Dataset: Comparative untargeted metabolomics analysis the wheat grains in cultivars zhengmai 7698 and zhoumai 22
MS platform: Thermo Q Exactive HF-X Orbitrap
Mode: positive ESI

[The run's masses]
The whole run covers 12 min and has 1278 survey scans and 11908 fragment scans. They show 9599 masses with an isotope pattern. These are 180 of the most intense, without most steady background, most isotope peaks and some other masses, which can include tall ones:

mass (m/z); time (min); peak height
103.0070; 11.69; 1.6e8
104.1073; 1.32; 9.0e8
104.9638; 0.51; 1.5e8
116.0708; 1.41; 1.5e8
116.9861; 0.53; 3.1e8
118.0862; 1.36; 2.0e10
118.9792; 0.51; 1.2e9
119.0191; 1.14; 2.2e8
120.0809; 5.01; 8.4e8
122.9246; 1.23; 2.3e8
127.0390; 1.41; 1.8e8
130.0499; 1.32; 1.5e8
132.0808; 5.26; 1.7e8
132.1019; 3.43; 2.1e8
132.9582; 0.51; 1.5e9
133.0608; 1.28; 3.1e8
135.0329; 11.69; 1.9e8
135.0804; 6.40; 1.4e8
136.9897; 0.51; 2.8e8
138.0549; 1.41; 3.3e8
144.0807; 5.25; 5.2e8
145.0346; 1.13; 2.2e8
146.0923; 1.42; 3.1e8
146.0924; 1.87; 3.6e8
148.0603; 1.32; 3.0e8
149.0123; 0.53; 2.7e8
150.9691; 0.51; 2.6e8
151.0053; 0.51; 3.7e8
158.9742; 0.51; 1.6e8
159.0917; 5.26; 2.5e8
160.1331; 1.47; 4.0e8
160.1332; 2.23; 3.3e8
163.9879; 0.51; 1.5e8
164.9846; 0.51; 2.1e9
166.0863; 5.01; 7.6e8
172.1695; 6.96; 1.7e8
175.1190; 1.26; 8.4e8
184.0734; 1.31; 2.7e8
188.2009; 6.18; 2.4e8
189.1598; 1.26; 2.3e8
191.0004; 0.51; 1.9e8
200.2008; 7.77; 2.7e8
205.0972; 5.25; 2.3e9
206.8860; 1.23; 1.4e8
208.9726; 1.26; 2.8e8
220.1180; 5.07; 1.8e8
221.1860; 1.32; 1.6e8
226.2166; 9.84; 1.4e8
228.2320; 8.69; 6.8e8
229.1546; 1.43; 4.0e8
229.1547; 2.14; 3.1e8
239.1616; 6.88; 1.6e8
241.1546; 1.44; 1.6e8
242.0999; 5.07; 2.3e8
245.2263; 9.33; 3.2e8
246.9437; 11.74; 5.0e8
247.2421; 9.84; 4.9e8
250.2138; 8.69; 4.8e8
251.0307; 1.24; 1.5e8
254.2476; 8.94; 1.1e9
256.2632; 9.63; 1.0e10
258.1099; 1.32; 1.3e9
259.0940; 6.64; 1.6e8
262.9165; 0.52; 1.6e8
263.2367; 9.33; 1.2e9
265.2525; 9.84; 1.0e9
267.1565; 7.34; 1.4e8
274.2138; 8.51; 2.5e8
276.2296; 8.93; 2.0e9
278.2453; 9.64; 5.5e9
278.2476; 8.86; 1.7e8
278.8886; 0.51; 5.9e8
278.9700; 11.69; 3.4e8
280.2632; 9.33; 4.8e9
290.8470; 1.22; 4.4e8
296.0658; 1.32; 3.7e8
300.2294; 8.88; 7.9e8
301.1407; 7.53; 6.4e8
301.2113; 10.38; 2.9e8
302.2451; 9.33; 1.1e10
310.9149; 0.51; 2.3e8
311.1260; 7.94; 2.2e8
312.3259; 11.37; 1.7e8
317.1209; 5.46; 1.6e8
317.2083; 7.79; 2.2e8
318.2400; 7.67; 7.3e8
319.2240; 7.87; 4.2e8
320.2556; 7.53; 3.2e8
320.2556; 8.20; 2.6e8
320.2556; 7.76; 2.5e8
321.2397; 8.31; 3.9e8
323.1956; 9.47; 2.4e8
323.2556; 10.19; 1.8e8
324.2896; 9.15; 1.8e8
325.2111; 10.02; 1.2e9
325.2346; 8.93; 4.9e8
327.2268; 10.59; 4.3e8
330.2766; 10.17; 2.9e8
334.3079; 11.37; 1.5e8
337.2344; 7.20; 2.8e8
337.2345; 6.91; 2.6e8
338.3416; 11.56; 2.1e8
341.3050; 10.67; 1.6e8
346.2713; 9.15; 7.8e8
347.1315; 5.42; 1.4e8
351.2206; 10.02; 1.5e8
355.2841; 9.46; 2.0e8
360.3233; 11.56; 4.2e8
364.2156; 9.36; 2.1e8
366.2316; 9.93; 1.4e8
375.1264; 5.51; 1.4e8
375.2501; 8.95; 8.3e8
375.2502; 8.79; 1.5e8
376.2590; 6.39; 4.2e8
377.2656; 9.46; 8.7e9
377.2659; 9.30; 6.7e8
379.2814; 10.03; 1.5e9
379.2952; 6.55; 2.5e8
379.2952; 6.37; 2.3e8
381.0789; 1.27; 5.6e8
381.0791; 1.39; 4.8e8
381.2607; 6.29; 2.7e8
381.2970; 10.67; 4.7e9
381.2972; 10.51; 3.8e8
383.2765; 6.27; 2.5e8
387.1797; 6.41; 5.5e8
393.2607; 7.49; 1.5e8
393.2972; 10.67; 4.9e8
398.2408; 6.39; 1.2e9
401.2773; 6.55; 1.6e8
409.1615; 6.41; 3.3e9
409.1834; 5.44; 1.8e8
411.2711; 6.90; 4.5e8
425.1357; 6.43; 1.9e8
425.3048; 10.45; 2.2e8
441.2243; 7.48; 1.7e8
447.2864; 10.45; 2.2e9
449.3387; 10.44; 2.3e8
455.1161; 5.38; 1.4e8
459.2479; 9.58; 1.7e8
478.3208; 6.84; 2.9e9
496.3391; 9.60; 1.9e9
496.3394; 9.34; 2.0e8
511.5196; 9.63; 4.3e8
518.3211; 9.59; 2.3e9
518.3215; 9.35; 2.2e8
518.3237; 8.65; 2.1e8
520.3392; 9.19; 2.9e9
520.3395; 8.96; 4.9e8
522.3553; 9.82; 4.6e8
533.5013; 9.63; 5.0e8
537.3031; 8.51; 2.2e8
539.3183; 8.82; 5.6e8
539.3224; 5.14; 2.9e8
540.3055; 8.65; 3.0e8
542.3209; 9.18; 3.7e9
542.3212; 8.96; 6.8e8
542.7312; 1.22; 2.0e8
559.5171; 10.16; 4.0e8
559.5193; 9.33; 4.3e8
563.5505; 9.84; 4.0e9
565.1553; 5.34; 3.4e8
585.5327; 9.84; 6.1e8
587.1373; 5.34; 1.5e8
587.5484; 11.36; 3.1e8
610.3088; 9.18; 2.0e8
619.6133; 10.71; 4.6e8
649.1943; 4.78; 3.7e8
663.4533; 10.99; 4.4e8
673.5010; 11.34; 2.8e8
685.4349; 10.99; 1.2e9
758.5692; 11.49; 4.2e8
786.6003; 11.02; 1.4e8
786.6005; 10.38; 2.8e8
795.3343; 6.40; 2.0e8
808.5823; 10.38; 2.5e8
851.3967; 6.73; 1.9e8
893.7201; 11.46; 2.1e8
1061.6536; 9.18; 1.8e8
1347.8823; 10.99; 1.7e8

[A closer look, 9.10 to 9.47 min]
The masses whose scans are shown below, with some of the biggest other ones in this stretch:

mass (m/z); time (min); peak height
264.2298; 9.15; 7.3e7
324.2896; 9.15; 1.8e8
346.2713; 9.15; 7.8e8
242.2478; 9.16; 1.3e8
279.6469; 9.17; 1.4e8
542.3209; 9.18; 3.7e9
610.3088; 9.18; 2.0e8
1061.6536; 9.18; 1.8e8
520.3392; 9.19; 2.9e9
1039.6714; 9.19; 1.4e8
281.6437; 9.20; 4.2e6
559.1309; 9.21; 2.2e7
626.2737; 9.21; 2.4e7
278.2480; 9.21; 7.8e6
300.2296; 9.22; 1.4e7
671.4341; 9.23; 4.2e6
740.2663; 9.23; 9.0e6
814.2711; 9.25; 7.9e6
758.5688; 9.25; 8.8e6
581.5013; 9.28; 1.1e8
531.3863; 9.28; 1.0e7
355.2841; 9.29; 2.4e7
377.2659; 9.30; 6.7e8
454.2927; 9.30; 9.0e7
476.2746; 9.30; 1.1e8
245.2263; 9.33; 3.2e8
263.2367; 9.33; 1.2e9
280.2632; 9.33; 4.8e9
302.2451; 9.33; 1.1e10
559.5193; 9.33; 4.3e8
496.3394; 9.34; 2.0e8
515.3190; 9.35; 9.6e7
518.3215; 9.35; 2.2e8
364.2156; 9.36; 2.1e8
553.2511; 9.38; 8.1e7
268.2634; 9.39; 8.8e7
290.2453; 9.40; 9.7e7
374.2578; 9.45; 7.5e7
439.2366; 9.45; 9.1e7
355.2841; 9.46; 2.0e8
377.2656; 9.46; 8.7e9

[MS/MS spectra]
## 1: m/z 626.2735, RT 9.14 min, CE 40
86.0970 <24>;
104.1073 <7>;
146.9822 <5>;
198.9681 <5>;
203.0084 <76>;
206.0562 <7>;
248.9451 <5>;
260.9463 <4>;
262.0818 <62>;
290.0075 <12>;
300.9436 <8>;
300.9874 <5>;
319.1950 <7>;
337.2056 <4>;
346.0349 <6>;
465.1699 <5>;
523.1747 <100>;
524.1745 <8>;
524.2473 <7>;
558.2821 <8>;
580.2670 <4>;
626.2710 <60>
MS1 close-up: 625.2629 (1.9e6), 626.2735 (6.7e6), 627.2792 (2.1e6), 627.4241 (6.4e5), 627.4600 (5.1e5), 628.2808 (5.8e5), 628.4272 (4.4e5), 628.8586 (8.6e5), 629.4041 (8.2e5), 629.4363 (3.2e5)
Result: Small ions: 104.1073 C5H14NO+, 86.0970 C5H12N+. Commonly read as 86.0970 (leucine or isoleucine immonium), though other structures fit.

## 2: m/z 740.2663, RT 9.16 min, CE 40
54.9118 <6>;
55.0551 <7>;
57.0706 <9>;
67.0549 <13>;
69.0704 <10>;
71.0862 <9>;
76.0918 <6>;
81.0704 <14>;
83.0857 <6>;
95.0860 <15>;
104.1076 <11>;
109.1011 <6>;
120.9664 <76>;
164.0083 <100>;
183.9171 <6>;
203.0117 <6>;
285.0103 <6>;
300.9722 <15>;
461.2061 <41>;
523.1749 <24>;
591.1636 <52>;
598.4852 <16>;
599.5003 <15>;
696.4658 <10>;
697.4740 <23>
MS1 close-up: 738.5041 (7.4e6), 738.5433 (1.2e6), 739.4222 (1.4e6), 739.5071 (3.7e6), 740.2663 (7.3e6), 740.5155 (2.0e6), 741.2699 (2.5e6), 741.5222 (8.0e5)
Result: Small ions: 109.1011 C8H13+, 104.1076 C5H14NO+, 95.0860 C7H11+, 83.0857 C6H11+, 81.0704 C6H9+, 71.0862 C5H11+, 69.0704 C5H9+, 67.0549 C5H7+, 57.0706 C4H9+.

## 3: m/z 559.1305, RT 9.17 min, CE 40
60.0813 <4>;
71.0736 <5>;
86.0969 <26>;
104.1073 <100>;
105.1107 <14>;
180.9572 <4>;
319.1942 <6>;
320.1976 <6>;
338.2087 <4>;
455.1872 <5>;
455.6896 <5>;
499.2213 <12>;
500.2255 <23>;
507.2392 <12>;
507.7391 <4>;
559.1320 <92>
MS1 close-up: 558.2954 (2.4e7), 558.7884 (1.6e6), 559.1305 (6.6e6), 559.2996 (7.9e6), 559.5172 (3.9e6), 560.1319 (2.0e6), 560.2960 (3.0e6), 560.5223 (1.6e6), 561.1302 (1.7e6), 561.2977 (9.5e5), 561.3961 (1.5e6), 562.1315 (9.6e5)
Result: Small ions: 104.1073 C5H14NO+, 86.0969 C5H12N+. Commonly read as 104.1073 (choline), though other structures fit. The spectrum may be mixed.

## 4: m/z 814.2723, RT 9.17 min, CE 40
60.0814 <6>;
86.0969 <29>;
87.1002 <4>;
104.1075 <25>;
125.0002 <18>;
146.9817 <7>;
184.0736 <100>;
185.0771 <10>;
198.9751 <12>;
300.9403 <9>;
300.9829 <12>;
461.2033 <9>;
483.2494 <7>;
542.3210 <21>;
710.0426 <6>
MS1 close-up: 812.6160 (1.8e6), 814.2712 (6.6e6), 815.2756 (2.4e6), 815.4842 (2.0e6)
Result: Small ions: 104.1075 C5H14NO+, 86.0969 C5H12N+, 60.0814 C3H10N+. Commonly read as 104.1075 (choline), though other structures fit.

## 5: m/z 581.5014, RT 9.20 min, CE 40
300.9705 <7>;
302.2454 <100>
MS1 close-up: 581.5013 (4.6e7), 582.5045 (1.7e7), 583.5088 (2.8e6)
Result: Tentative composition C36H66N2NaO2+. (p = 0.89).
Peak formulas, by exact mass: m/z 302.2454 C18H33NNaO+

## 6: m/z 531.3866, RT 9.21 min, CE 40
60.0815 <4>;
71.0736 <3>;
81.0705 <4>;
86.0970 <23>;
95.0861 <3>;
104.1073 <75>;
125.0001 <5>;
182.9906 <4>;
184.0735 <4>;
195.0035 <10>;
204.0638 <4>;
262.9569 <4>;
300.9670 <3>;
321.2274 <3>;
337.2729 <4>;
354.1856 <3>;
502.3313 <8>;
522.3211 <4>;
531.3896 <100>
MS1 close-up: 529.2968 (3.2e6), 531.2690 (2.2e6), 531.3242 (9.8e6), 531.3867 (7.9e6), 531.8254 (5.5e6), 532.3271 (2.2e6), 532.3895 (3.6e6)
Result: Small ions: 104.1073 C5H14NO+, 86.0970 C5H12N+, 60.0815 C3H10N+. Commonly read as 104.1073 (choline), though other structures fit. The spectrum may be mixed.

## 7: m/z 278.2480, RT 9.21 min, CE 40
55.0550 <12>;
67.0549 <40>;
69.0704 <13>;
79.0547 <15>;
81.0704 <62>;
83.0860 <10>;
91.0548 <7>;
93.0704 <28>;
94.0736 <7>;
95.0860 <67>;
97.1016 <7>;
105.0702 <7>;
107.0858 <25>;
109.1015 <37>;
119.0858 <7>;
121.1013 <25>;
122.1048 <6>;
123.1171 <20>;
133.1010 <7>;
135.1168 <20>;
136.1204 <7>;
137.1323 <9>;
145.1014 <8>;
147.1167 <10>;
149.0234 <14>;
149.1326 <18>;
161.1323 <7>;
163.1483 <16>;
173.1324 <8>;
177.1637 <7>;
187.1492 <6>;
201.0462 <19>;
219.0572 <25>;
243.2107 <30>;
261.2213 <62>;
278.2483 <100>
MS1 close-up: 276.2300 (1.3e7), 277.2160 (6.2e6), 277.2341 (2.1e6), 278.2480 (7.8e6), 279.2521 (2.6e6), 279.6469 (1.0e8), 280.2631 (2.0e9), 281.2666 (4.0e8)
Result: The ion is C18H32NO+. (p = 0.96).
Peak formulas, by exact mass: m/z 55.0550 C4H7+; m/z 67.0549 C5H7+; m/z 69.0704 C5H9+; m/z 79.0547 C6H7+; m/z 81.0704 C6H9+; m/z 83.0860 C6H11+; m/z 91.0548 C7H7+; m/z 93.0704 C7H9+; m/z 95.0860 C7H11+; m/z 97.1016 C7H13+; m/z 105.0702 C8H9+; m/z 107.0858 C8H11+; m/z 109.1015 C8H13+; m/z 119.0858 C9H11+; m/z 121.1013 C9H13+; m/z 123.1171 C9H15+; m/z 133.1010 C10H13+; m/z 135.1168 C10H15+; m/z 137.1323 C10H17+; m/z 145.1014 C11H13+; m/z 147.1167 C11H15+; m/z 149.1326 C11H17+; m/z 161.1323 C12H17+; m/z 163.1483 C12H19+; m/z 177.1637 C13H21+; m/z 243.2107 C18H27+ (H2O + NH3 lost); m/z 261.2213 C18H29O+ (NH3 lost); m/z 278.2483 C18H32NO+ (precursor)

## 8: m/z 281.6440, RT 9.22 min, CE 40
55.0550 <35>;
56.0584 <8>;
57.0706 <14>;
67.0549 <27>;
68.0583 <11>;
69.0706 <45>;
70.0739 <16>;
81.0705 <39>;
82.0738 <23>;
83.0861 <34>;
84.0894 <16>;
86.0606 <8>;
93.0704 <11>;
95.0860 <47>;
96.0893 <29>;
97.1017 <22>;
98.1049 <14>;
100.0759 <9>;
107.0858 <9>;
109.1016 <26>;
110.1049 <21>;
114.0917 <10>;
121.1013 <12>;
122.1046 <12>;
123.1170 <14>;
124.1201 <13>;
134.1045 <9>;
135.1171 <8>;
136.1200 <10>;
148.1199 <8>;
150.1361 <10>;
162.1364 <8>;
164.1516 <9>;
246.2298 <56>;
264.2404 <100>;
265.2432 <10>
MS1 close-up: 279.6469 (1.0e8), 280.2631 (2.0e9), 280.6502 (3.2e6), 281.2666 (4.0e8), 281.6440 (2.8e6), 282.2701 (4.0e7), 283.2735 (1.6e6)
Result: Small ions: 81.0705 C6H9+, 69.0706 C5H9+, 67.0549 C5H7+, 57.0706 C4H9+. The spectrum may be mixed.

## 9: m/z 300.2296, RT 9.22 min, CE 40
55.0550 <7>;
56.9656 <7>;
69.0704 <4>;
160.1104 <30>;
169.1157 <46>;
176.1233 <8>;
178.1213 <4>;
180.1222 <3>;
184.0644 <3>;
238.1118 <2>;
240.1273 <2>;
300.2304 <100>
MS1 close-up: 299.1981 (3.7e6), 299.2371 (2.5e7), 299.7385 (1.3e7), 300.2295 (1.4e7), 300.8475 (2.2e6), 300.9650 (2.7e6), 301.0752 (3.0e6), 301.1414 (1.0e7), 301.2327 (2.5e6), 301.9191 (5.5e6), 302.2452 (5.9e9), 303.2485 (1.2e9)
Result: The ion is C18H31NNaO+. Another ion of the same compound would help confirm this. The spectrum may be mixed.

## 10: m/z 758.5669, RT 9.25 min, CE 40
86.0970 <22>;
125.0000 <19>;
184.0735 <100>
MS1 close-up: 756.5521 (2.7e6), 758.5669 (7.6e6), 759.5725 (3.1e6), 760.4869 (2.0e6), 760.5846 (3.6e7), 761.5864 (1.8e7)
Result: [M+H]+ of PC 34:2, C42H80NO8P (rule-based lipid annotation).
Peak formulas, by exact mass: m/z 86.0970 C5H12N+; m/z 125.0000 C2H6O4P+; m/z 184.0735 C5H15NO4P+

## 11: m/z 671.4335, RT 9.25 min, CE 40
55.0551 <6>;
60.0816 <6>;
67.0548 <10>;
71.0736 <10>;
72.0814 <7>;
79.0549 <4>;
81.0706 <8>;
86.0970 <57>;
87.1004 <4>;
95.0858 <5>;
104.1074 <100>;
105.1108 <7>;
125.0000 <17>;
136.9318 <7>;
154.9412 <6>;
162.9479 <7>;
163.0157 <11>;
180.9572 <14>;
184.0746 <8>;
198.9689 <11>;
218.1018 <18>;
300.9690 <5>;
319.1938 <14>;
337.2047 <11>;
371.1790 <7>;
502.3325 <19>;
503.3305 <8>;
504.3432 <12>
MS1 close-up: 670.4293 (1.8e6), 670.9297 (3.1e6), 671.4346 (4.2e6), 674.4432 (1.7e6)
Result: Small ions: 104.1074 C5H14NO+, 95.0858 C7H11+, 86.0970 C5H12N+, 81.0706 C6H9+, 72.0814 C4H10N+, 67.0548 C5H7+. Commonly read as 104.1074 (choline), though other structures fit.

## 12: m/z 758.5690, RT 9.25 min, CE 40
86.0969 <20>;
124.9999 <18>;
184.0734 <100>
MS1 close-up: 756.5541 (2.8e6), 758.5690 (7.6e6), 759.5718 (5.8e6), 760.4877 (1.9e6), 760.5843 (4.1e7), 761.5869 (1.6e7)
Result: Lipid: PC 34:2 (C42H80NO8P, [M+H]+).
Peak formulas, by exact mass: m/z 86.0969 C5H12N+; m/z 124.9999 C2H6O4P+; m/z 184.0734 C5H15NO4P+

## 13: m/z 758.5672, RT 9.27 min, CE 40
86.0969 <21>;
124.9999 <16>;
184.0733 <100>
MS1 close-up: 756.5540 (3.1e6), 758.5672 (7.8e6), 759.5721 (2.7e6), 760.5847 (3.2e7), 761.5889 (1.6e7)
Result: Lipid: PC 34:2 (C42H80NO8P, [M+H]+).
Peak formulas, by exact mass: m/z 86.0969 C5H12N+; m/z 124.9999 C2H6O4P+; m/z 184.0733 C5H15NO4P+

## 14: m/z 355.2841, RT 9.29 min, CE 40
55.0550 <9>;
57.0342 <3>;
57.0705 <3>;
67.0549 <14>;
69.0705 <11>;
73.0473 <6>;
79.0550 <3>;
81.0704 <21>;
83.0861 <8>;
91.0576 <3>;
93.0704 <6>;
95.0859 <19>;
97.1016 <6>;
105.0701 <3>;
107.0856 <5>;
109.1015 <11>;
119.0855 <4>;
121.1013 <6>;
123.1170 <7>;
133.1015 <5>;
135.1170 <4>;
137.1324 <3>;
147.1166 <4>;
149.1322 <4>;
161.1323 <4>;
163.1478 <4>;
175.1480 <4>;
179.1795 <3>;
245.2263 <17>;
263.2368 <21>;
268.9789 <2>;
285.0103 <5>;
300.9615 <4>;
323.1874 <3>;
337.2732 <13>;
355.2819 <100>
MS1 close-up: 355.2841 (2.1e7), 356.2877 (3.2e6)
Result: [M+H]+ of C21H38O4. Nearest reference: MG 18:2; the fit is partial.
Peak formulas, by exact mass: m/z 79.0550 C6H7+; m/z 81.0704 C6H9+; m/z 83.0861 C6H11+; m/z 93.0704 C7H9+; m/z 95.0859 C7H11+; m/z 97.1016 C7H13+; m/z 105.0701 C8H9+; m/z 107.0856 C8H11+; m/z 109.1015 C8H13+; m/z 119.0855 C9H11+; m/z 121.1013 C9H13+; m/z 123.1170 C9H15+; m/z 133.1015 C10H13+; m/z 135.1170 C10H15+; m/z 137.1324 C10H17+; m/z 147.1166 C11H15+; m/z 149.1322 C11H17+; m/z 161.1323 C12H17+; m/z 163.1478 C12H19+; m/z 175.1480 C13H19+; m/z 179.1795 C13H23+; m/z 245.2263 C18H29+; m/z 263.2368 C18H31O+ (C3H8O3 lost); m/z 355.2819 C21H39O4+ (precursor)

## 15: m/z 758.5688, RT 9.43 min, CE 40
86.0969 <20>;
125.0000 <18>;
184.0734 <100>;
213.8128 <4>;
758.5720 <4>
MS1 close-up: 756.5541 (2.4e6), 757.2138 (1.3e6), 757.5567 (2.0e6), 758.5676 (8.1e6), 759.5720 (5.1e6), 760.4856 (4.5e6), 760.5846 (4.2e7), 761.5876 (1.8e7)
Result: PC 34:2, C42H80NO8P, [M+H]+; phosphatidylcholine by its class-specific fragments.
Peak formulas, by exact mass: m/z 86.0969 C5H12N+; m/z 125.0000 C2H6O4P+; m/z 184.0734 C5H15NO4P+; m/z 758.5720 C42H81NO8P+ (precursor)

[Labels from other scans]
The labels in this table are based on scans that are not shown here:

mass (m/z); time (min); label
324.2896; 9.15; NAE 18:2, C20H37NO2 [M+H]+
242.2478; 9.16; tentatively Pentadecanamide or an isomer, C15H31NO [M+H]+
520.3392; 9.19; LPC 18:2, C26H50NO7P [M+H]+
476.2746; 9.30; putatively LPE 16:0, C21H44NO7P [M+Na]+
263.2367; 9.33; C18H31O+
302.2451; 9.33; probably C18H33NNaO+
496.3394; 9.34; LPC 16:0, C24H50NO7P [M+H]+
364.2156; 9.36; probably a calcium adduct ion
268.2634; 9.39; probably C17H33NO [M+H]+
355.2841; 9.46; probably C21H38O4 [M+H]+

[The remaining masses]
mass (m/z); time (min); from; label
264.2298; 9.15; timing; probably [M+Na]+ of the molecule that gives 242.2478 (tentatively Pentadecanamide or an isomer)
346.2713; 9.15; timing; probably [M+Na]+ of the molecule that gives 324.2896 (NAE 18:2)
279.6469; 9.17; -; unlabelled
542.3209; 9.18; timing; probably [M+Na]+ of the molecule that gives 520.3392 (LPC 18:2)
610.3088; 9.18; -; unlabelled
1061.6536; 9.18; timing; probably [2M+Na]+ of the molecule that gives 520.3392 (LPC 18:2)
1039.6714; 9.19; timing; probably [2M+H]+ of the molecule that gives 520.3392 (LPC 18:2)
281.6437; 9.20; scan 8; unlabelled
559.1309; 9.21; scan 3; unlabelled
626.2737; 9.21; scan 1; unlabelled
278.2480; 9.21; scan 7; C18H32NO+
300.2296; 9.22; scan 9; probably C18H31NNaO+ (the spectrum may be mixed)
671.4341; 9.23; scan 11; unlabelled
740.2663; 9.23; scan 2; unlabelled
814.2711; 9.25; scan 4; unlabelled
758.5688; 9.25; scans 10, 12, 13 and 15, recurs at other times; PC 34:2, C42H80NO8P [M+H]+ (perhaps background, or a peak's tail)
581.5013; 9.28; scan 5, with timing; probably [2M+Na]+ of the molecule that gives 302.2451 (C18H33NO)
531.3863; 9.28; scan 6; unlabelled
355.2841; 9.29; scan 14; tentatively MG 18:2 or an isomer, C21H38O4 [M+H]+
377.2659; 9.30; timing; probably [M+Na]+ of the molecule that gives 355.2841 (tentatively MG 18:2 or an isomer)
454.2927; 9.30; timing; probably [M+H]+ of the molecule that gives 476.2746 (putatively LPE 16:0)
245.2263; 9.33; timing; probably [M+H-H2O]+ of the molecule that gives 263.2367 (C18H30O)
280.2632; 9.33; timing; probably [M+H]+ of the molecule that gives 302.2451 (C18H33NO)
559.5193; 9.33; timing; probably [2M+H]+ of the molecule that gives 302.2451 (C18H33NO)
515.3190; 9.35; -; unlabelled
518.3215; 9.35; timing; probably [M+Na]+ of the molecule that gives 496.3394 (LPC 16:0)
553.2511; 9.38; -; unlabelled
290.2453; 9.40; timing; probably [M+Na]+ of the molecule that gives 268.2634 (C17H33NO)
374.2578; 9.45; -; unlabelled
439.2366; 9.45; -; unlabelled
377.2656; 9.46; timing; probably [M+Na]+ of the molecule that gives 355.2841 (C21H38O4)

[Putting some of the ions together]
- At 9.15 min, 2 masses probably come from one molecule, NAE 18:2 (C20H37NO2): 324.2896 [M+H]+ and 346.2713 [M+Na]+.
- At 9.16 min, 2 masses probably come from one molecule, tentatively Pentadecanamide or an isomer (C15H31NO): 242.2478 [M+H]+ and 264.2298 [M+Na]+.
- At 9.19 min, 4 masses probably come from one molecule, LPC 18:2 (C26H50NO7P): 520.3392 [M+H]+, 542.3209 [M+Na]+, 1039.6714 [2M+H]+ and 1061.6536 [2M+Na]+.
- At 9.29 min, 2 masses probably come from one molecule, tentatively MG 18:2 or an isomer (C21H38O4): 355.2841 [M+H]+ and 377.2659 [M+Na]+.
- At 9.30 min, 2 masses probably come from one molecule, putatively LPE 16:0 (C21H44NO7P): 476.2746 [M+Na]+ and 454.2927 [M+H]+.
- At 9.33 min, 4 masses probably come from one molecule, C18H33NO: 302.2451 [M+Na]+, 280.2632 [M+H]+, 559.5193 [2M+H]+ and 581.5013 [2M+Na]+.
- At 9.33 min, 2 masses probably come from one molecule, C18H30O: 263.2367 [M+H]+ and 245.2263 [M+H-H2O]+.
- At 9.34 min, 2 masses probably come from one molecule, LPC 16:0 (C24H50NO7P): 496.3394 [M+H]+ and 518.3215 [M+Na]+.
- At 9.39 min, 2 masses probably come from one molecule, C17H33NO: 268.2634 [M+H]+ and 290.2453 [M+Na]+.
- At 9.46 min, 2 masses probably come from one molecule, C21H38O4: 355.2841 [M+H]+ and 377.2656 [M+Na]+.